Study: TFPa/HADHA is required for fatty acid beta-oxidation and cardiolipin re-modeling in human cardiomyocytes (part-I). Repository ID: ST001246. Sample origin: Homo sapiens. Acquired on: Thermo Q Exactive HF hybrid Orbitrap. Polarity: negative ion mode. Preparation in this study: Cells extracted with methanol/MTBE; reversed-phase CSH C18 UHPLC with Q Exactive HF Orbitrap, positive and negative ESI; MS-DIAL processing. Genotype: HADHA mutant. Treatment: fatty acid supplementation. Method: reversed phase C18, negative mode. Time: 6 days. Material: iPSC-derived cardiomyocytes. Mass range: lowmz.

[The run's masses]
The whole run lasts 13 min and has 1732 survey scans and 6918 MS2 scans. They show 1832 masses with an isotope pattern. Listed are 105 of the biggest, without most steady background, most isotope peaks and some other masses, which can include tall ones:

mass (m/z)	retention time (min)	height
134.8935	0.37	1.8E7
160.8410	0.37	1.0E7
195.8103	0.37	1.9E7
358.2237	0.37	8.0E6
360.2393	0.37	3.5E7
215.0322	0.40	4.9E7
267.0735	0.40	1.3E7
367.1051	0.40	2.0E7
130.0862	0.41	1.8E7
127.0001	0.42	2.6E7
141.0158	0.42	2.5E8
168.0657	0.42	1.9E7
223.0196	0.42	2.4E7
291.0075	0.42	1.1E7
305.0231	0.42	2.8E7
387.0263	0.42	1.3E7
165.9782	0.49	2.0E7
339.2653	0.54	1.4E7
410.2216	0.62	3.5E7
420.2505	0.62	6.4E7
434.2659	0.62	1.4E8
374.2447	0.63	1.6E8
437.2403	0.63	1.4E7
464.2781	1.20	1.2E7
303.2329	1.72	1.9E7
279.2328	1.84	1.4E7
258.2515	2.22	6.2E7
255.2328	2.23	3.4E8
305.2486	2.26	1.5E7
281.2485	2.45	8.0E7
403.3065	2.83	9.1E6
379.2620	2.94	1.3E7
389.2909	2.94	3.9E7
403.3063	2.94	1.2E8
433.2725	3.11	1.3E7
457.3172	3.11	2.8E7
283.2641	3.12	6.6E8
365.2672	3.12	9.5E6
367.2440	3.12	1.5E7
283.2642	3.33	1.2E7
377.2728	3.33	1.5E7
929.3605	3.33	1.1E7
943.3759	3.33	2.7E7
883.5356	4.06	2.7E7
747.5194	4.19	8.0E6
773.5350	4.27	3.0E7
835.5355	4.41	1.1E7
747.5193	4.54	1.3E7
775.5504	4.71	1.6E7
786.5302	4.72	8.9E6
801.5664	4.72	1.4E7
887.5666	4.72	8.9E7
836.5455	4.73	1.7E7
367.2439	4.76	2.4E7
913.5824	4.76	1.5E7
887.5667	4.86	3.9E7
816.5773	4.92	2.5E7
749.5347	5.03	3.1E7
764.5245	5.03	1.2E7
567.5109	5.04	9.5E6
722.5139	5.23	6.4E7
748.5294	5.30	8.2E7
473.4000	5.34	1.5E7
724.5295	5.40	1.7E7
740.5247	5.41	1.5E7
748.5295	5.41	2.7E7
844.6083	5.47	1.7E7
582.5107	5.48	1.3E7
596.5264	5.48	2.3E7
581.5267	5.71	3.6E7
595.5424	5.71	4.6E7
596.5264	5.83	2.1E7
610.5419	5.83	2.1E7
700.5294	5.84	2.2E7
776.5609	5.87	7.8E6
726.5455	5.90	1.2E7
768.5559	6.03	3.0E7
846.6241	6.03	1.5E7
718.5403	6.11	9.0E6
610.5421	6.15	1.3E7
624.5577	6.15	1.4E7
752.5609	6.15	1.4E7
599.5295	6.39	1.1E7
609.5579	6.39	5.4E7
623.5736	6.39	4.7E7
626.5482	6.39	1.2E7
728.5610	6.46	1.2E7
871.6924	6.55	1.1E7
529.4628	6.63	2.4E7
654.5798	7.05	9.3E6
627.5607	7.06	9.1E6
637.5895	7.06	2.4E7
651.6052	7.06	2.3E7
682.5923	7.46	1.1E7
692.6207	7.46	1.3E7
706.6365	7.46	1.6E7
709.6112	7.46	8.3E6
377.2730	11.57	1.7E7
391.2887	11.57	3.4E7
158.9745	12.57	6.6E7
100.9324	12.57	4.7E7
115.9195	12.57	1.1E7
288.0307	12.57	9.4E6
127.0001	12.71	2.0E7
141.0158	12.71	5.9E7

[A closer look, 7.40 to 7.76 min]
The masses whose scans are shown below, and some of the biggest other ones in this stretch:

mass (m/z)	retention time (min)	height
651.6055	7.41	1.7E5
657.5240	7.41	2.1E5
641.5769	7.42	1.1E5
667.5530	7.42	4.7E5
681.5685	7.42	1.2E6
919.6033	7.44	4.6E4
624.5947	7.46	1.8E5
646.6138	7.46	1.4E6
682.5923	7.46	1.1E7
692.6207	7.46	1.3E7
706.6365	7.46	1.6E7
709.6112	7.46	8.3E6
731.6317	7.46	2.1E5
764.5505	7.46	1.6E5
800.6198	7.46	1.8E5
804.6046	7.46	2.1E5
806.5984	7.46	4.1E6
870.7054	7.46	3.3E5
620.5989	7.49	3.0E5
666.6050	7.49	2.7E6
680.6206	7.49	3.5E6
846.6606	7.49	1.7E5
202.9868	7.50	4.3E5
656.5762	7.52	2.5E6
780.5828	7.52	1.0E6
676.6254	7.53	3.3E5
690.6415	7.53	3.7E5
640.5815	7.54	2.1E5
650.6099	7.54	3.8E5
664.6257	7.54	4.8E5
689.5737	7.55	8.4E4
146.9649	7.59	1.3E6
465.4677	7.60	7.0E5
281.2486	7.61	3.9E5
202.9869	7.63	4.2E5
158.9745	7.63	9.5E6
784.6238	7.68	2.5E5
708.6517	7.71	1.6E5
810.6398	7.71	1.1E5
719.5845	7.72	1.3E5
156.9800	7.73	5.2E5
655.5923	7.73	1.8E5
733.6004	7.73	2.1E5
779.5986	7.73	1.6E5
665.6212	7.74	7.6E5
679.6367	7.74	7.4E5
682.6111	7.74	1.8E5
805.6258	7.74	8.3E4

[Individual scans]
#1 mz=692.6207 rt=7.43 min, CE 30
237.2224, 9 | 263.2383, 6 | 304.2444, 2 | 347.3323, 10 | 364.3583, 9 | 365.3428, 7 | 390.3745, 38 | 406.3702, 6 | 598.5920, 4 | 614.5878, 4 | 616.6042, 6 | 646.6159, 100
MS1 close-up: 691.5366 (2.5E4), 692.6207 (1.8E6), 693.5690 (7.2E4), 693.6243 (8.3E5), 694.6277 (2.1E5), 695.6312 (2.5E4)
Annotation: Composition C43H82NO5-; not identified further. Class: Sphingolipids.
Peak assignments:
646.6159 C42H80NO3- loss of CH2O2
616.6042 C41H78NO2- loss of C2H4O3
614.5878 C41H76NO2- loss of C2H6O3
598.5920 C41H76NO- loss of C2H6O4
390.3745 C26H48NO-
365.3428 C24H45O2-
364.3583 C24H46NO-
347.3323 C24H43O-
263.2383 C18H31O-
237.2224 C16H29O-

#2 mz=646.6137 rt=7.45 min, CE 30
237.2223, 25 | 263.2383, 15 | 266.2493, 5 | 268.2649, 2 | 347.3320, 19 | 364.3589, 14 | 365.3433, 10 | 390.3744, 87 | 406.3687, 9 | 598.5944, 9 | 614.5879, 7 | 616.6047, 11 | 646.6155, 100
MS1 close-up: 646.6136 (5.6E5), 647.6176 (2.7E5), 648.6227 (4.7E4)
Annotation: Comes out with scan 1, and the two masses fit one molecule, C42H81NO3, as [M+HCOO]- there and [M-H]- here. So this ion is probably C42H80NO3-.
Peak assignments:
646.6155 C42H80NO3- (precursor)
616.6047 C41H78NO2- loss of CH2O
614.5879 C41H76NO2- loss of CH4O
598.5944 C41H76NO- loss of CH4O2
406.3687 C26H48NO2-
390.3744 C26H48NO-
365.3433 C24H45O2-
364.3589 C24H46NO-
347.3320 C24H43O-
266.2493 C17H32NO-
263.2383 C18H31O-
237.2223 C16H29O-

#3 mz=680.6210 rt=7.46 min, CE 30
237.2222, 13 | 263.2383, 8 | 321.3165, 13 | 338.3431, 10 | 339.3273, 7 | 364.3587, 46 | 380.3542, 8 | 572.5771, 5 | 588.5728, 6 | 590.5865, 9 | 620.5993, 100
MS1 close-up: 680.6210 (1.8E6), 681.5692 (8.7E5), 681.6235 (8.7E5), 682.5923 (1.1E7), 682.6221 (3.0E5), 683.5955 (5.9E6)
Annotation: Likely formula C40H79NO3 ([M+CH3COO]-, ion C42H82NO5-). Class: Sphingolipids.
Peak assignments:
620.5993 C40H78NO3- loss of C2H4O2
590.5865 C39H76NO2- loss of C3H6O3
588.5728 C39H74NO2- loss of C3H8O3
572.5771 C39H74NO-
380.3542 C24H46NO2-
364.3587 C24H46NO-
339.3273 C22H43O2-
338.3431 C22H44NO-
321.3165 C22H41O-
263.2383 C18H31O-
237.2222 C16H29O-

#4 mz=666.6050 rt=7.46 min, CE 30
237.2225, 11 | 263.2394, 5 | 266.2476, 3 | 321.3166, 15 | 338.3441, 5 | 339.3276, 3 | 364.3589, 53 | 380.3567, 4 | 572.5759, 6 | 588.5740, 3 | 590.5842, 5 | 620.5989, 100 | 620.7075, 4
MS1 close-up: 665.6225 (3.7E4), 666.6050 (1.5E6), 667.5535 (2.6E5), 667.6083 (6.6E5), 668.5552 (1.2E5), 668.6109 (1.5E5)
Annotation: Elutes with scan 3, and the two masses fit one molecule, C40H79NO3, as [M+CH3COO]- there and [M+HCOO]- here. That would make the ion C41H80NO5-.
Peak assignments:
620.5989 C40H78NO3- loss of CH2O2
572.5759 C39H74NO- loss of C2H6O4
364.3589 C24H46NO-
321.3166 C22H41O-
237.2225 C16H29O-

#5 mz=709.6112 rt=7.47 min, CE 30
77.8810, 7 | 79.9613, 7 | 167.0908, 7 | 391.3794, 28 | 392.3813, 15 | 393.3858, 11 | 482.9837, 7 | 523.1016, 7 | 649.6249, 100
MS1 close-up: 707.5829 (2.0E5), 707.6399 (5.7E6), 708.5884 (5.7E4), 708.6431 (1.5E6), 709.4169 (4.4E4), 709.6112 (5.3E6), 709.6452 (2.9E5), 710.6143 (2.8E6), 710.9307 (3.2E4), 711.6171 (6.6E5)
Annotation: Appears at about the same time as scan 1, and the two masses fit one molecule, C42H81NO3, as [M+HCOO]- there and [M+NO3]- here. Going by this scan only: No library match. Tentative formulas, best first: C42H81N2O6-, score 0.44.

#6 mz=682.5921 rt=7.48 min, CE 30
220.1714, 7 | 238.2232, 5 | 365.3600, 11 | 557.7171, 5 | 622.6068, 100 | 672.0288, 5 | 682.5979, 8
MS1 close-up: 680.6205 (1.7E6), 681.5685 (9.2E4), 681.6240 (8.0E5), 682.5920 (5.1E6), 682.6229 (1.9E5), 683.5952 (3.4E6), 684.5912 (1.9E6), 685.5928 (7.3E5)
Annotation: Appears at about the same time as scan 1, and the two masses fit one molecule, C42H81NO3, as [M+HCOO]- there and [M+Cl]- here. Probably Cer 42:2;O2, C42H81NO3, as [M+Cl]-. This ion alone may not settle the call.
Peak assignments:
682.5979 C42H81ClNO3- (precursor)
220.1714 C14H22NO-

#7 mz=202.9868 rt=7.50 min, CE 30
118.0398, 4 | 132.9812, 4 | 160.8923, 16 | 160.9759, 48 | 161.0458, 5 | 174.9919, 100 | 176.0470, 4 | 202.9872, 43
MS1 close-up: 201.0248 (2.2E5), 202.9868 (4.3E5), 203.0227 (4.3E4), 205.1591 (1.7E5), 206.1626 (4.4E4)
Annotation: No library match. Tentative formulas, best first: C6H4ClN2O4-, score 0.52. Under C6H4ClN2O4-: fragment formulas: 174.9919 C5H4ClN2O3-, 160.9759 C4H2ClN2O3-, 132.9812 C3H2ClN2O2-. Mass differences fit CO to 174.9919, C2H2O to 160.9759.

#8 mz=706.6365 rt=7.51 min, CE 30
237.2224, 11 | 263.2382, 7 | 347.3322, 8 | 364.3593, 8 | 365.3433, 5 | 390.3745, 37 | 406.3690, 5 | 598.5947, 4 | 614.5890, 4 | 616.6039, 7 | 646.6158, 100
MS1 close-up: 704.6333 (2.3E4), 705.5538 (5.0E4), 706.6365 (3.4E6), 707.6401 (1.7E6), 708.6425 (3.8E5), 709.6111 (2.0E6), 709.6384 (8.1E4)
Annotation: Elutes with scan 6, and together they fit one molecule, C42H81NO3, as [M+Cl]- there and [M+CH3COO]- here. A weak lead: Cer 42:2;O2, C42H81NO3, [M+CH3COO]-.
Peak assignments:
646.6158 C42H80NO3- loss of C2H4O2
616.6039 C41H78NO2- loss of C3H6O3
614.5890 C41H76NO2- loss of C3H8O3
598.5947 C41H76NO-
406.3690 C26H48NO2-
390.3745 C26H48NO-
365.3433 C24H45O2-
364.3593 C24H46NO-
347.3322 C24H43O-
263.2382 C18H31O-
237.2224 C16H29O-

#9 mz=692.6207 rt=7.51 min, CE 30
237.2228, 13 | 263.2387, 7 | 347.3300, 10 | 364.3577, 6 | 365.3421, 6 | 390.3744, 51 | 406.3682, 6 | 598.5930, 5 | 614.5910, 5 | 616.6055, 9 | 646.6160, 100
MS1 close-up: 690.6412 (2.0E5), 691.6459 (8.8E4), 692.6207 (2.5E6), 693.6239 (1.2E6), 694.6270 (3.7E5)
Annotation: Appears at about the same time as scan 6, and the two masses fit one molecule, C42H81NO3, as [M+Cl]- there and [M+HCOO]- here. That would make the ion C43H82NO5-.
Peak assignments:
646.6160 C42H80NO3- loss of CH2O2
598.5930 C41H76NO- loss of C2H6O4
406.3682 C26H48NO2-
390.3744 C26H48NO-
365.3421 C24H45O2-
364.3577 C24H46NO-
263.2387 C18H31O-
237.2228 C16H29O-

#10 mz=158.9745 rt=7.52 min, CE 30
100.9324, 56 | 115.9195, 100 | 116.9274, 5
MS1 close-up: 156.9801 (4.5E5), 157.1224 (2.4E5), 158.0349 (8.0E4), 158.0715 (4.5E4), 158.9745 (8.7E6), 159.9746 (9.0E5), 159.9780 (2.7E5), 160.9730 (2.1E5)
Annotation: Likely inorganic or metal-containing ion.

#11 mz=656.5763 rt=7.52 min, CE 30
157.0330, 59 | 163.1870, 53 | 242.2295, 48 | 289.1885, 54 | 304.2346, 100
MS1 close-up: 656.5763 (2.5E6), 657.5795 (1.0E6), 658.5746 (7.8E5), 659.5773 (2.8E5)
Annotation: Elutes with scan 3, and the two masses fit one molecule, C40H79NO3, as [M+CH3COO]- there and [M+Cl]- here. The ion is then C40H79ClNO3-.

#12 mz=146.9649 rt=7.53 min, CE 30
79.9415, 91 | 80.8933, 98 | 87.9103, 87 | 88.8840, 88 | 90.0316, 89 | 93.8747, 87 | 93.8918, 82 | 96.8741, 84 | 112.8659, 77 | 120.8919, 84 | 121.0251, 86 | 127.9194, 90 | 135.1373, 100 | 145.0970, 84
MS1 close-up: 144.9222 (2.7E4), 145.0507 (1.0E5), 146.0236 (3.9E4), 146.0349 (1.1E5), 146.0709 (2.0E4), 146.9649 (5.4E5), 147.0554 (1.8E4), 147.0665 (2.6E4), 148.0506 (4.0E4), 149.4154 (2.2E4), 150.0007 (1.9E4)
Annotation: Likely inorganic or metal-containing ion.

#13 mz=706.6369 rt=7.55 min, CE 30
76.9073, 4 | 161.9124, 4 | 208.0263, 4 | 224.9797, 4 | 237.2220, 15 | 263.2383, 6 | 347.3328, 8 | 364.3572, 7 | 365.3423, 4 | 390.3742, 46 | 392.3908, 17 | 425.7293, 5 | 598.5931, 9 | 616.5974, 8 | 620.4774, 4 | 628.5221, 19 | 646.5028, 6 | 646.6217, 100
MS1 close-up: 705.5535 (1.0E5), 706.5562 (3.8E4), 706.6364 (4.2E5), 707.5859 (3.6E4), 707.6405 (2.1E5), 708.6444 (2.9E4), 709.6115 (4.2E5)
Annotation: Comes out with scan 6, and together they fit one molecule, C42H81NO3, as [M+Cl]- there and [M+CH3COO]- here. So this ion is probably C44H84NO5-.

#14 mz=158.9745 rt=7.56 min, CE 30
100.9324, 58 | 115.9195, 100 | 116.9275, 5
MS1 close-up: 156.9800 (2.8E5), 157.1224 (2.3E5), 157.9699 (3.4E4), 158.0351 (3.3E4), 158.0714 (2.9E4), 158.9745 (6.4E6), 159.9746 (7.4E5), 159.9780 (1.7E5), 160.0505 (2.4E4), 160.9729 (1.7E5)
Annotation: Likely inorganic or metal-containing ion.

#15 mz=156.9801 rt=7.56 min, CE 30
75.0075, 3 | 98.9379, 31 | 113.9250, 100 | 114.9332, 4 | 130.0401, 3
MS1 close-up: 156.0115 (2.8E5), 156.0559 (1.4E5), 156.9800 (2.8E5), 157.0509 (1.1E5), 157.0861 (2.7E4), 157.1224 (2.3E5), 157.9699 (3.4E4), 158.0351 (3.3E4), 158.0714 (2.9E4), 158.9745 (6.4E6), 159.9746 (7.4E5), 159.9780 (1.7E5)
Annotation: Likely inorganic or metal-containing ion. The spectrum may be mixed.

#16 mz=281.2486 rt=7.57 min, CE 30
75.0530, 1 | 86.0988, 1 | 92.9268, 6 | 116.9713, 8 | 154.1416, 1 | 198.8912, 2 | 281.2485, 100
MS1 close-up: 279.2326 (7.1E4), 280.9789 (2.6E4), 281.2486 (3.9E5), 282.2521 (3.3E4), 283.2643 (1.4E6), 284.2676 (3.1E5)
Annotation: Likely inorganic or metal-containing ion. A better scan would help confirm this.

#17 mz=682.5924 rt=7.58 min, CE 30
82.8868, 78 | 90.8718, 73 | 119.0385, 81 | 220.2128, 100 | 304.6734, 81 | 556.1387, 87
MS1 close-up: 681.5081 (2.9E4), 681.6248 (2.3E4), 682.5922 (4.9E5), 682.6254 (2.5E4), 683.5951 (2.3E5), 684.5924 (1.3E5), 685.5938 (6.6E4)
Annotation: Appears at about the same time as scan 1, and the two masses fit one molecule, C42H81NO3, as [M+HCOO]- there and [M+Cl]- here. That would make the ion C42H81ClNO3-.

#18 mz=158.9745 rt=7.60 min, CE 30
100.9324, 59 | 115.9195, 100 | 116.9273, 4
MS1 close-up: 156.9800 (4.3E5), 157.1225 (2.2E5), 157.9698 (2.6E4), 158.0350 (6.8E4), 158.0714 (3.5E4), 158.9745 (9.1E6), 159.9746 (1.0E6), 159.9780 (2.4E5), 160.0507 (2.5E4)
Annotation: Likely inorganic or metal-containing ion.

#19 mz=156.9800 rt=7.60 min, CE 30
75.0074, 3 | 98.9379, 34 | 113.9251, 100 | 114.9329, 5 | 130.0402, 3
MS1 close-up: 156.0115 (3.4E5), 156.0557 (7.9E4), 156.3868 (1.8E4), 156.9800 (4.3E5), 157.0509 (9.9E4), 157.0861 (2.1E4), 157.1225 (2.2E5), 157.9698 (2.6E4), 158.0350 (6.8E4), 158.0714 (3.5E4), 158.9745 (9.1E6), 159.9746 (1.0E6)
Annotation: Likely inorganic or metal-containing ion.

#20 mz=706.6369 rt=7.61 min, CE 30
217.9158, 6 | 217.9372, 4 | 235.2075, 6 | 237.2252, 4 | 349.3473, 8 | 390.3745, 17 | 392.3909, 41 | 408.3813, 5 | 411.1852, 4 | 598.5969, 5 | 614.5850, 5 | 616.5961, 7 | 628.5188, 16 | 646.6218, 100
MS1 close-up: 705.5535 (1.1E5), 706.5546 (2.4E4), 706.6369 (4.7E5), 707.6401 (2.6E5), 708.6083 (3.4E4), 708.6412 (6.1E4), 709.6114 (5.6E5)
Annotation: Appears at about the same time as scan 6, and the two masses fit one molecule, C42H81NO3, as [M+Cl]- there and [M+CH3COO]- here. So this ion is probably C44H84NO5-.

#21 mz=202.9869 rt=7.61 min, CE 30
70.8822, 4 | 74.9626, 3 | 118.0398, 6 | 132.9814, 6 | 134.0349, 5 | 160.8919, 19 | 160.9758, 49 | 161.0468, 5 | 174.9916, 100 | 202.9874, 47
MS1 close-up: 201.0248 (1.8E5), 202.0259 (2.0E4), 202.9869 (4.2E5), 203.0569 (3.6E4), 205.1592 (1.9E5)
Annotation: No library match. Tentative formulas, best first: C6H4ClN2O4-, score 0.38. Mass differences fit CO to 174.9916, C2H2O to 160.9758.

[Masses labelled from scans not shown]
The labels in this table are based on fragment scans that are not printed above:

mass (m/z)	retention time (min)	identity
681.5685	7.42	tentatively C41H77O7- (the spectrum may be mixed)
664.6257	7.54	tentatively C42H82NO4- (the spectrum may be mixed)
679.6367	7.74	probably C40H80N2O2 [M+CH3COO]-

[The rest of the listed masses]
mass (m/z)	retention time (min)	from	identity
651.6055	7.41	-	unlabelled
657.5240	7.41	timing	probably [M+Cl]- of the molecule that gives 681.5685 (tentatively C39H74O5)
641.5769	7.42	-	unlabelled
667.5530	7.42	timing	probably [M+HCOO]- of the molecule that gives 681.5685 (tentatively C39H74O5)
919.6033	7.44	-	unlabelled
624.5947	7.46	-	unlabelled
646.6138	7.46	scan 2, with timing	probably [M-H]- of the molecule that gives 682.5923 (likely Cer 42:2;O2)
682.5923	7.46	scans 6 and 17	likely Cer 42:2;O2, C42H81NO3 [M+Cl]-
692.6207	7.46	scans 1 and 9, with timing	probably [M+HCOO]- of the molecule that gives 682.5923 (likely Cer 42:2;O2)
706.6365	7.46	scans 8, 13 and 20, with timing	probably [M+CH3COO]- of the molecule that gives 682.5923 (likely Cer 42:2;O2)
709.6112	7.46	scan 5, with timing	probably [M+NO3]- of the molecule that gives 682.5923 (likely Cer 42:2;O2)
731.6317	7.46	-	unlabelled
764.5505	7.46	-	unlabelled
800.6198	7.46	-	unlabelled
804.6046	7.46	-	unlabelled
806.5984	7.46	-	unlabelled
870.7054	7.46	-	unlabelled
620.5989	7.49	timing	probably [M-H]- of the molecule that gives 680.6206 (C40H79NO3)
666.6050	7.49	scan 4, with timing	probably [M+HCOO]- of the molecule that gives 680.6206 (C40H79NO3)
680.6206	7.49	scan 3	probably C40H79NO3 [M+CH3COO]-
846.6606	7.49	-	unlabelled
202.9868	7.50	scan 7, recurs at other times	unlabelled (perhaps background, or a peak's tail)
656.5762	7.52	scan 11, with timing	probably [M+Cl]- of the molecule that gives 680.6206 (C40H79NO3)
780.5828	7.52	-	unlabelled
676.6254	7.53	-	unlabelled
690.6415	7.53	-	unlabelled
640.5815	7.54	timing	probably [M+Cl]- of the molecule that gives 664.6257 (tentatively C40H79NO2)
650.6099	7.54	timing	probably [M+HCOO]- of the molecule that gives 664.6257 (tentatively C40H79NO2)
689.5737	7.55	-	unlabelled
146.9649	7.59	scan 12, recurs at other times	probably an inorganic or metal-containing ion (perhaps background, or a peak's tail)
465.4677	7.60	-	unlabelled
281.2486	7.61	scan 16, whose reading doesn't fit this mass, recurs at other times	unlabelled (perhaps background, or a peak's tail)
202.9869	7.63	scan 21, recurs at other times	unlabelled (perhaps background, or a peak's tail)
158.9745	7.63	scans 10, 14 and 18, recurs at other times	probably an inorganic or metal-containing ion (perhaps background, or a peak's tail)
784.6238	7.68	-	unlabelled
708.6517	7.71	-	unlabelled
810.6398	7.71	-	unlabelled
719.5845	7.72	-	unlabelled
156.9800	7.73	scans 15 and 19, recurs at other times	probably an inorganic or metal-containing ion (perhaps background, or a peak's tail)
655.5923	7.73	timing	probably [M+Cl]- of the molecule that gives 679.6367 (C40H80N2O2)
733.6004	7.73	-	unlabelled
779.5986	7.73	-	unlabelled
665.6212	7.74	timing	probably [M+HCOO]- of the molecule that gives 679.6367 (C40H80N2O2)
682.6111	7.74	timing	probably [M+NO3]- of the molecule that gives 679.6367 (C40H80N2O2)
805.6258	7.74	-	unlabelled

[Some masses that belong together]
- At 7.42 min, 3 masses probably come from one molecule, C39H74O5: 681.5685 [M+CH3COO]-, 667.5530 [M+HCOO]- and 657.5240 [M+Cl]-.
- At 7.46 min, 5 masses probably come from one molecule, likely Cer 42:2;O2 (C42H81NO3): 682.5923 [M+Cl]-, 646.6138 [M-H]-, 692.6207 [M+HCOO]-, 706.6365 [M+CH3COO]- and 709.6112 [M+NO3]-.
- At 7.49 min, 4 masses probably come from one molecule, C40H79NO3: 680.6206 [M+CH3COO]-, 620.5989 [M-H]-, 666.6050 [M+HCOO]- and 656.5762 [M+Cl]-.
- At 7.54 min, 3 masses probably come from one molecule, C40H79NO2: 664.6257 [M+CH3COO]-, 650.6099 [M+HCOO]- and 640.5815 [M+Cl]-.
- At 7.74 min, 4 masses probably come from one molecule, C40H80N2O2: 679.6367 [M+CH3COO]-, 665.6212 [M+HCOO]-, 655.5923 [M+Cl]- and 682.6111 [M+NO3]-.